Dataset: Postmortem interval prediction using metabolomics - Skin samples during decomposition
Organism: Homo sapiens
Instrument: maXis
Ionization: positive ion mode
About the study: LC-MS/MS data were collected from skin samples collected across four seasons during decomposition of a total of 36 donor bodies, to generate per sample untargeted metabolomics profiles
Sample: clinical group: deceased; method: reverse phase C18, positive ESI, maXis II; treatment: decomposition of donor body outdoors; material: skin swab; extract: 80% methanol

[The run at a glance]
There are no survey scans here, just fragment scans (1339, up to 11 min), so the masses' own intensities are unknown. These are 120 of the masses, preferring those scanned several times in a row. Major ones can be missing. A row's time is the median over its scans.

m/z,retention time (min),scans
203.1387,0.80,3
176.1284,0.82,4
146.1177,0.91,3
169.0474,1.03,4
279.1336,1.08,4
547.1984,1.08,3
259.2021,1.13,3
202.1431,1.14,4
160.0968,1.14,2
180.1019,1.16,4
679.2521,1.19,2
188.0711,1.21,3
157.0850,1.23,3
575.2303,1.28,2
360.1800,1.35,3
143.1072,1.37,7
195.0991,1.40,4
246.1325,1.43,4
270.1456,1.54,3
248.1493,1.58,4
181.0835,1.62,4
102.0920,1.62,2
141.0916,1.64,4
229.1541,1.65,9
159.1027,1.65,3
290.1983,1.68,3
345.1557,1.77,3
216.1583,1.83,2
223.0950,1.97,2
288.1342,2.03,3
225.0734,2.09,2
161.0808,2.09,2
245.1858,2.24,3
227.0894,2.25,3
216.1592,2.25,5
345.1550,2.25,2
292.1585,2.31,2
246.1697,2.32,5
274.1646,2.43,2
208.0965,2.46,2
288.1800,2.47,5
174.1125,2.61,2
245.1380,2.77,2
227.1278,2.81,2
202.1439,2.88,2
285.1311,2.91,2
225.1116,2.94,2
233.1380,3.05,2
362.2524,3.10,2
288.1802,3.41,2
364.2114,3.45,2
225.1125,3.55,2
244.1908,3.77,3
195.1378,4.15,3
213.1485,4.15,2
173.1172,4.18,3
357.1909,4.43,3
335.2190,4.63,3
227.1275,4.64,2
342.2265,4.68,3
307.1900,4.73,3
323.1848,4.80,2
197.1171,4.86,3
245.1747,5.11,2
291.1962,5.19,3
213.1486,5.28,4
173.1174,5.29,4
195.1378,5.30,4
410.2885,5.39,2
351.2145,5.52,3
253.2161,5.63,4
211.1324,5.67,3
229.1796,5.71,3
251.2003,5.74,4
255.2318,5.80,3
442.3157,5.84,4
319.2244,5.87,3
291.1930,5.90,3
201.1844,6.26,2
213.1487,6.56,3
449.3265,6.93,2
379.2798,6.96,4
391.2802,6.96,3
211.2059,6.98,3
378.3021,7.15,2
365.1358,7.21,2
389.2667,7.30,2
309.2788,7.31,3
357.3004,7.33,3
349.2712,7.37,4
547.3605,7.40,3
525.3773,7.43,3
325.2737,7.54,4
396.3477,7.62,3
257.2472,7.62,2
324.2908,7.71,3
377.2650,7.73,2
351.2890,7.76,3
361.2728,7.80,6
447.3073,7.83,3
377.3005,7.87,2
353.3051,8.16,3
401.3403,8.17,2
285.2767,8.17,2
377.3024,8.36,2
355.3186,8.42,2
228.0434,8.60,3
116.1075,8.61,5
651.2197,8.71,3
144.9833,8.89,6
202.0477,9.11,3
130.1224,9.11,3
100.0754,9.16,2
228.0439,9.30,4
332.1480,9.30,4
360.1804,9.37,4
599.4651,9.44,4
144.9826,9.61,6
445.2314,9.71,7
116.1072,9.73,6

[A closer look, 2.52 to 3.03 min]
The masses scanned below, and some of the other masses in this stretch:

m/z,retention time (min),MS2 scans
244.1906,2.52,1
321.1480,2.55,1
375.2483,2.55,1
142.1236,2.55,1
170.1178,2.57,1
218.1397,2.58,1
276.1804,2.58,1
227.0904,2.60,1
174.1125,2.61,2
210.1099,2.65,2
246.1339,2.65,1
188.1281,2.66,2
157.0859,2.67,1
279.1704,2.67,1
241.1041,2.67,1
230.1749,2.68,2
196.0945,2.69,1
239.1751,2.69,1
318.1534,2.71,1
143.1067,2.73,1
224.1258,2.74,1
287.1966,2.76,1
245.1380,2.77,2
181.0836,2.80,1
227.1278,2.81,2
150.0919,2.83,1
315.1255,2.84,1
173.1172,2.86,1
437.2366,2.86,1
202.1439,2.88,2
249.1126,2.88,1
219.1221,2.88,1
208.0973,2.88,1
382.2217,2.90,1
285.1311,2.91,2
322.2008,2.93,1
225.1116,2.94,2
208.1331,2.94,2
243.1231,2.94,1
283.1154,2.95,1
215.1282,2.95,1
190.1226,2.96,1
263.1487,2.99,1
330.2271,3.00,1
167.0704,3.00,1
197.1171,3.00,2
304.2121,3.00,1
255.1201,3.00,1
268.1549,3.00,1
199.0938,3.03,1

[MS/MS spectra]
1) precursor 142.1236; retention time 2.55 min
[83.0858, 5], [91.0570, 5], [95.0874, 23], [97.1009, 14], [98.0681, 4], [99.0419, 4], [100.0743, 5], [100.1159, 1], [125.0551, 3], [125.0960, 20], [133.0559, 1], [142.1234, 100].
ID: Ion formula probably C8H16NO+. A better scan would help confirm this.
Chance of each structure for C8H15NO [M+H]+:
0.08 5-methyl-3-oxabicyclo[3.2.1]octan-1-amine, CC12CCC(N)(COC1)C2
0.04 5-methyl-6-oxabicyclo[3.2.1]octan-1-amine, CC12CCCC(N)(CO1)C2
0.03 2-amino-2,3-dimethylcyclohexan-1-one, CC1CCCC(=O)C1(C)N
0.85 other
Assigned peaks:
m/z 83.0858 C6H11+
m/z 97.1009 C7H13+
m/z 100.0743 C5H10NO+
m/z 125.0960 C8H13O+
m/z 142.1234 precursor

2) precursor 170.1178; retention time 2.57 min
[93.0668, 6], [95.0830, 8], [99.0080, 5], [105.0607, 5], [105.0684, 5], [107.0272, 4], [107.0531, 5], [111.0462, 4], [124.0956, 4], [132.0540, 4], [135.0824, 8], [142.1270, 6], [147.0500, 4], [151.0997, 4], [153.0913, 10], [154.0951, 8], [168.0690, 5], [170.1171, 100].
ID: Ion formula probably C9H16NO2+.

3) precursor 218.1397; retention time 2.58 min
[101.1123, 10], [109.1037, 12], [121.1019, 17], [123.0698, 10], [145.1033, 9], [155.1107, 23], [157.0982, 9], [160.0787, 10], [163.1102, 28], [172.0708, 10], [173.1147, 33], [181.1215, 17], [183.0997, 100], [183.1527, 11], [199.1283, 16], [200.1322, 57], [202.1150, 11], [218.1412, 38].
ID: Ion formula probably C10H20NO4+.

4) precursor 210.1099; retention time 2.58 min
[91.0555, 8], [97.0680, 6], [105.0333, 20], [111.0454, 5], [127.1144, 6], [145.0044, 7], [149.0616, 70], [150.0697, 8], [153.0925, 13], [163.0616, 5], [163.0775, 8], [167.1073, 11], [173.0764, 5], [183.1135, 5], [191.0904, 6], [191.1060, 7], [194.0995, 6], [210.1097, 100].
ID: Candidate ion formulas, none certain: C11H16NO3+, score 0.59. The first would be C11H15NO3 as [M+H]+. Under C11H16NO3+: assigned product ions: 167.1073 C10H15O2+, 153.0925 C9H13O2+, 149.0616 C9H9O2+, 111.0454 C6H7O2+, 105.0333 C7H5O+, 91.0555 C7H7+. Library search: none.

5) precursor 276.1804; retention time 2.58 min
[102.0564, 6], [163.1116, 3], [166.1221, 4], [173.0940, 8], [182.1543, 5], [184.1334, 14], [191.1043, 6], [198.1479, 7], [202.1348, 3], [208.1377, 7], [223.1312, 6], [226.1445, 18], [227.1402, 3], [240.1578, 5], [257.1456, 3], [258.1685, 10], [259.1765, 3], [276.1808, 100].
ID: Ion formula probably C13H26NO5+.
Chance of each structure for C13H25NO5 [M+H]+:
0.10 CCC1C(CO)OC(COC)C(C)(NC(C)=O)C1O
0.04 COC(=O)CCCCCN1CC(O)C(O)C(O)C1C
0.03 COC1C(C)OC(C)C(NC(=O)CC(C)(C)O)C1O
0.83 other
Assigned peaks:
m/z 102.0564 C4H8NO2+
m/z 163.1116 C11H15O+
m/z 166.1221 C10H16NO+
m/z 182.1543 C11H20NO+
m/z 184.1334 C10H18NO2+
m/z 198.1479 C11H20NO2+
m/z 223.1312 C13H19O3+
m/z 226.1445 C12H20NO3+
m/z 240.1578 C13H22NO3+
m/z 258.1685 C13H24NO4+
m/z 276.1808 precursor

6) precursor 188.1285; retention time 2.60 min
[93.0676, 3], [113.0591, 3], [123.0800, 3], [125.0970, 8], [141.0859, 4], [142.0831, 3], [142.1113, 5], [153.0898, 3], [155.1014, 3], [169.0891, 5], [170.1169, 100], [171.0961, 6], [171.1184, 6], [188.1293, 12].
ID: Likely formula C9H17NO3 ([M+H]+, ion C9H18NO3+). A better scan would help confirm this.
Chance of each structure for C9H17NO3 [M+H]+:
0.25 8-amino-7-oxononanoic acid, CC(N)C(=O)CCCCCC(=O)O
0.75 other
Assigned peaks:
m/z 125.0970 C8H13O+
m/z 170.1169 C9H16NO2+
m/z 188.1293 precursor

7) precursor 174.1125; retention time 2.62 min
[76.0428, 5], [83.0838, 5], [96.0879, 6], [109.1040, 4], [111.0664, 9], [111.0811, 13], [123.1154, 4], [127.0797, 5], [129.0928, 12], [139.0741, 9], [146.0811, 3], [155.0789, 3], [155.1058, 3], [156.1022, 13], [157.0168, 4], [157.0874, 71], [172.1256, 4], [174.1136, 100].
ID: Likely formula C8H15NO3 ([M+H]+, ion C8H16NO3+).
Assigned peaks:
m/z 83.0838 C6H11+
m/z 111.0811 C7H11O+
m/z 129.0928 C7H13O2+
m/z 139.0741 C8H11O2+
m/z 156.1022 C8H14NO2+
m/z 157.0874 C8H13O3+
m/z 174.1136 precursor

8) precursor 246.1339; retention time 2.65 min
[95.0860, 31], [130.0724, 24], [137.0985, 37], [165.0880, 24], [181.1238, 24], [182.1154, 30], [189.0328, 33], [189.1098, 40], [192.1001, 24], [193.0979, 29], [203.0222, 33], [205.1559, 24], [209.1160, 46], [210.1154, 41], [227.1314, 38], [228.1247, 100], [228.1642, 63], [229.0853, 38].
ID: Ion formula probably C11H20NO5+. A better scan would help confirm this.

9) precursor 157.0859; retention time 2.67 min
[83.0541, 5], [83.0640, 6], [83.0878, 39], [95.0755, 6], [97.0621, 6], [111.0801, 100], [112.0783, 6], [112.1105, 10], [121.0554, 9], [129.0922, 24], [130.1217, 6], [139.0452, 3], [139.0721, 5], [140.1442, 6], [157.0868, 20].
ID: Appears at about the same time as scan 7, and the two masses fit one molecule, C8H15NO3, as [M+H]+ there and [M+H-NH3]+ here. The ion is then C8H13O3+.
Assigned peaks:
m/z 111.0801 C7H11O+
m/z 129.0922 C7H13O2+
m/z 157.0868 precursor

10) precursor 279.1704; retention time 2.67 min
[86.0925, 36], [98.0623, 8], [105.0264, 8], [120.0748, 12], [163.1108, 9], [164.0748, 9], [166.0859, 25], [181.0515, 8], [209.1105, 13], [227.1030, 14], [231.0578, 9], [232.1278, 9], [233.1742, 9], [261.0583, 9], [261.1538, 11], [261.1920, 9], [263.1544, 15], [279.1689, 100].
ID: Ion formula probably C15H23N2O3+. A better scan would help confirm this.

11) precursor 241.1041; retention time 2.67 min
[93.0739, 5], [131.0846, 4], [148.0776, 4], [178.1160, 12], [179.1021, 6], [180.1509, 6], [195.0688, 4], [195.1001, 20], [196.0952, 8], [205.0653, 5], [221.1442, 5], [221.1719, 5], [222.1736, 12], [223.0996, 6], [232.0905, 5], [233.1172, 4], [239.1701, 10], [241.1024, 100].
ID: Ion formula probably C10H18NaO5+. This ion alone may not settle the call.

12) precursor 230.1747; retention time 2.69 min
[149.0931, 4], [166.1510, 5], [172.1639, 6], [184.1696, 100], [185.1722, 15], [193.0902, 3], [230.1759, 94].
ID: Likely formula C12H23NO3 ([M+H]+, ion C12H24NO3+). Class: Carboxylic acids and derivatives. A better scan would help confirm this.
Assigned peaks:
m/z 184.1696 C11H22NO+
m/z 230.1759 precursor

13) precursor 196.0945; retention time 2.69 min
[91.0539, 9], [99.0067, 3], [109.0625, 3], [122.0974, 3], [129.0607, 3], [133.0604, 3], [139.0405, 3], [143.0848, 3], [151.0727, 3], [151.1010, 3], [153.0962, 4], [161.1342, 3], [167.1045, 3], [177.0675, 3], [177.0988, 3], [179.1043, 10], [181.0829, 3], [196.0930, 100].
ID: Ion formula probably C8H15NNaO3+. This ion alone may not settle the call.

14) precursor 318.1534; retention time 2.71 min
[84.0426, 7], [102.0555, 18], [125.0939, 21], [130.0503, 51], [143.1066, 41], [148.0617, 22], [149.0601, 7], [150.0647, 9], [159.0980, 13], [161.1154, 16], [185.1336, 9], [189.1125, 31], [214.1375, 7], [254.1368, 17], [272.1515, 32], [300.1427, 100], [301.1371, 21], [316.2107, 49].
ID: Likely formula C14H23NO7 ([M+H]+, ion C14H24NO7+). A better scan would help confirm this.
Assigned peaks:
m/z 102.0555 C4H8NO2+
m/z 130.0503 C5H8NO3+
m/z 143.1066 C8H15O2+
m/z 148.0617 C5H10NO4+
m/z 149.0601 C9H9O2+
m/z 189.1125 C9H17O4+
m/z 254.1368 C13H20NO4+
m/z 272.1515 C13H22NO5+
m/z 300.1427 C14H22NO6+

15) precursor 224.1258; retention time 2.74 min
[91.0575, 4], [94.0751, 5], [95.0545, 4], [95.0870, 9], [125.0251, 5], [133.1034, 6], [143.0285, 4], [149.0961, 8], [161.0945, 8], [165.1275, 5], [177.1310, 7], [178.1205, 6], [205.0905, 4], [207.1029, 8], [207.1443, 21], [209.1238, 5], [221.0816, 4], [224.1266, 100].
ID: Composition C10H19NNaO3+; not identified further. This ion alone may not settle the call.

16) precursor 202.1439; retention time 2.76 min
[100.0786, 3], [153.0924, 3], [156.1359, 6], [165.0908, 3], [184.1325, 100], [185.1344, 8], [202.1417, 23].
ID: Composition C10H20NO3+; not identified further. A better scan would help confirm this.
Assigned peaks:
m/z 184.1325 C10H18NO2+
m/z 202.1417 precursor

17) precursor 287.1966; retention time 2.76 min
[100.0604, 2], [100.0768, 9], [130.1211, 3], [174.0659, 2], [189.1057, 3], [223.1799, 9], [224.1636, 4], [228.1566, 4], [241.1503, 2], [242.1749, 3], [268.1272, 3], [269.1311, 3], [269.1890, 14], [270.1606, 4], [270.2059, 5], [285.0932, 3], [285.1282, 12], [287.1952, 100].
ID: Ion formula probably C14H27N2O4+. This ion alone may not settle the call.

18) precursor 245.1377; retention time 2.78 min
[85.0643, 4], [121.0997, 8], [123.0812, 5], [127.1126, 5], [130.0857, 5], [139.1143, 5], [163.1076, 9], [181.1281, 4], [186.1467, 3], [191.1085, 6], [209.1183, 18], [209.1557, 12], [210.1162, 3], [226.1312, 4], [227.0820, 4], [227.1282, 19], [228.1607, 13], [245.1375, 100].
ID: Ion formula probably C12H21O5+.

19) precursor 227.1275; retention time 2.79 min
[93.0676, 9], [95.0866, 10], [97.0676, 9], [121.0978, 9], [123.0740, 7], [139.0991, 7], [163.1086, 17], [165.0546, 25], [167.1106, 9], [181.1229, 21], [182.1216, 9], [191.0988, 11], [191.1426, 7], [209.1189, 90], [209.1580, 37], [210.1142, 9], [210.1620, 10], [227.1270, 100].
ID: Composition C12H19O4+; not identified further.
Assigned peaks:
m/z 95.0866 C7H11+
m/z 165.0546 C9H9O3+
m/z 181.1229 C11H17O2+
m/z 209.1189 C12H17O3+
m/z 227.1270 precursor

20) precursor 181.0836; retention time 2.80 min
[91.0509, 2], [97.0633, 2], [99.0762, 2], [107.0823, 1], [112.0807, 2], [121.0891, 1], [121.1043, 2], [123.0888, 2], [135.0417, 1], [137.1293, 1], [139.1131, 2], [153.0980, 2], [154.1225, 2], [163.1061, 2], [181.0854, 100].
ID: Ion formula probably C10H13O3+. A better scan would help confirm this.

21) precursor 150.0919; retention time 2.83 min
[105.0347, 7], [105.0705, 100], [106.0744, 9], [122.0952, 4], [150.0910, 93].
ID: Ion formula probably C9H12NO+.
Assigned peaks:
m/z 105.0347 C7H5O+
m/z 105.0705 C8H9+
m/z 150.0910 precursor

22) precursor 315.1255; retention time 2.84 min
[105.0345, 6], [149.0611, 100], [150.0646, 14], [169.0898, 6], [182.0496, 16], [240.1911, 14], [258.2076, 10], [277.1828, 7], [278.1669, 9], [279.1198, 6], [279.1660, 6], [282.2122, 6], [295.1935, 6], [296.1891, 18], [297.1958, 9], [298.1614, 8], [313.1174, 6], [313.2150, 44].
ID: Ion formula probably C18H19O5+. A better scan would help confirm this.

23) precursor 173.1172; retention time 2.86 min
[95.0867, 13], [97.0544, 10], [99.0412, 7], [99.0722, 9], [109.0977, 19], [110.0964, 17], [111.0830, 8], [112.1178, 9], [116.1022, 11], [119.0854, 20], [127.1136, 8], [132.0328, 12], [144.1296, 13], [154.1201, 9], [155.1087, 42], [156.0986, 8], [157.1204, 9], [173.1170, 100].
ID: Ion formula probably C9H17O3+.

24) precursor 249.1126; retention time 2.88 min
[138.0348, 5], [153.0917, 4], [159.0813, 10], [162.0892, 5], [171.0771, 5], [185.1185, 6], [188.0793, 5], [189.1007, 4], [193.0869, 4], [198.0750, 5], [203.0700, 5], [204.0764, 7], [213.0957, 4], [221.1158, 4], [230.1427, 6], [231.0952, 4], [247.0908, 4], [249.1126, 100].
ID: Ion formula probably C14H17O4+. A better scan would help confirm this.

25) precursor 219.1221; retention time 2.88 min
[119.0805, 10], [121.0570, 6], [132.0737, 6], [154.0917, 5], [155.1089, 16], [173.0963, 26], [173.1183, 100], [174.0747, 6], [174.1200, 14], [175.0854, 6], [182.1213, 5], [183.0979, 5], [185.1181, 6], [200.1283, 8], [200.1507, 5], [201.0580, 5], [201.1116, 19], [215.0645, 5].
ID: Likely formula C10H18O5 ([M+H]+, ion C10H19O5+).
Assigned peaks:
m/z 173.1183 C9H17O3+
m/z 201.1116 C10H17O4+

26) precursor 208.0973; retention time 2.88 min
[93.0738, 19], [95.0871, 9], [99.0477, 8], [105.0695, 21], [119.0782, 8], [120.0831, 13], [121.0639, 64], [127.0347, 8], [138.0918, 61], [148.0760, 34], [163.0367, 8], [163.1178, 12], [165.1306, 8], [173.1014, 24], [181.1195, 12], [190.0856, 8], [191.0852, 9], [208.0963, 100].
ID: Ion formula probably C11H14NO3+.
Assigned peaks:
m/z 95.0871 C7H11+
m/z 105.0695 C8H9+
m/z 121.0639 C8H9O+
m/z 138.0918 C8H12NO+
m/z 148.0760 C9H10NO+
m/z 190.0856 C11H12NO2+
m/z 208.0963 precursor

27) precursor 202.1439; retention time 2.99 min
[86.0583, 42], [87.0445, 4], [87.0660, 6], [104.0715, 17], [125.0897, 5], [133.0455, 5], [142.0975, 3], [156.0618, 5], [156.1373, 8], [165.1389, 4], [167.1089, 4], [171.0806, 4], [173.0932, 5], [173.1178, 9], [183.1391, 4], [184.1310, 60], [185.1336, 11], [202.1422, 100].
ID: Ion formula probably C10H20NO3+.

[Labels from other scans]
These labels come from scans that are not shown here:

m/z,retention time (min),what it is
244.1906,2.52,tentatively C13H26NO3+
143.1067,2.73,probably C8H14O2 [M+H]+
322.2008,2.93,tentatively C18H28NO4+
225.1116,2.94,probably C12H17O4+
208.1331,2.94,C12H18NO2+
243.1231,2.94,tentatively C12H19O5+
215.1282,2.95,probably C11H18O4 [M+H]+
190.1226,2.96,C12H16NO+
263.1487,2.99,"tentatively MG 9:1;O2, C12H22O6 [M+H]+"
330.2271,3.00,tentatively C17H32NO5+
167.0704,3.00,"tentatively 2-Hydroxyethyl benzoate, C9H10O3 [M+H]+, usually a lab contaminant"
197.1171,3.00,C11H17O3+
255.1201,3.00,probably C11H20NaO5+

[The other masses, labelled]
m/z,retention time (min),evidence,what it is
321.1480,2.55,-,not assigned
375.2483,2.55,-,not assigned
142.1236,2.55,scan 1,tentatively C8H16NO+
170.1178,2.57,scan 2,tentatively C9H16NO2+
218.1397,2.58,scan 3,tentatively C10H20NO4+
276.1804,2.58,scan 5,tentatively C13H26NO5+
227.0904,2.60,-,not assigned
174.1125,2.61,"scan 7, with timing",probably [M+NH4]+ of the molecule that gives 157.0859 (C8H12O3)
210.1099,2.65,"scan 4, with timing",probably [M+Na]+ of the molecule that gives 188.1281 (C9H17NO3)
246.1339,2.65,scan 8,tentatively C11H20NO5+
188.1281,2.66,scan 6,probably C9H17NO3 [M+H]+
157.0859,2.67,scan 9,probably C8H12O3 [M+H]+
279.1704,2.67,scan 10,tentatively C15H23N2O3+
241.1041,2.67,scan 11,tentatively C10H18NaO5+
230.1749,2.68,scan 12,probably C12H23NO3 [M+H]+
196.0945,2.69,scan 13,tentatively C8H15NNaO3+
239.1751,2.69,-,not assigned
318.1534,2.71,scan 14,probably C14H23NO7 [M+H]+
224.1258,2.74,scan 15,probably C10H19NNaO3+
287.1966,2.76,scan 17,tentatively C14H27N2O4+
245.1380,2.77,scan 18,tentatively C12H21O5+
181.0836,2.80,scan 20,tentatively C10H13O3+
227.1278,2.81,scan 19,C12H19O4+
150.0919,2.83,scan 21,tentatively C9H12NO+
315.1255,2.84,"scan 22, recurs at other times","tentatively C18H19O5+ (perhaps background, or a peak's tail)"
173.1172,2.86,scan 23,tentatively C9H17O3+
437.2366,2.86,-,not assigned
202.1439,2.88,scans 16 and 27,probably C10H20NO3+
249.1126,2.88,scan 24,tentatively C14H17O4+
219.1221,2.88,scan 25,probably C10H18O5 [M+H]+
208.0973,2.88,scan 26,tentatively C11H14NO3+
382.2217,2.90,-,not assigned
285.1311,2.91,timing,probably [M+Na]+ of the molecule that gives 263.1487 (tentatively MG 9:1;O2)
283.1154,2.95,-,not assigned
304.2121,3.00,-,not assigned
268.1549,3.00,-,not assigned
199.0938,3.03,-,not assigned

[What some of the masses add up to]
- At 2.66 min, 2 masses probably come from one molecule, C9H17NO3: 188.1281 [M+H]+ and 210.1099 [M+Na]+.
- At 2.67 min, 2 masses probably come from one molecule, C8H12O3: 157.0859 [M+H]+ and 174.1125 [M+NH4]+.
- At 2.99 min, 2 masses probably come from one molecule, tentatively MG 9:1;O2 (C12H22O6): 263.1487 [M+H]+ and 285.1311 [M+Na]+.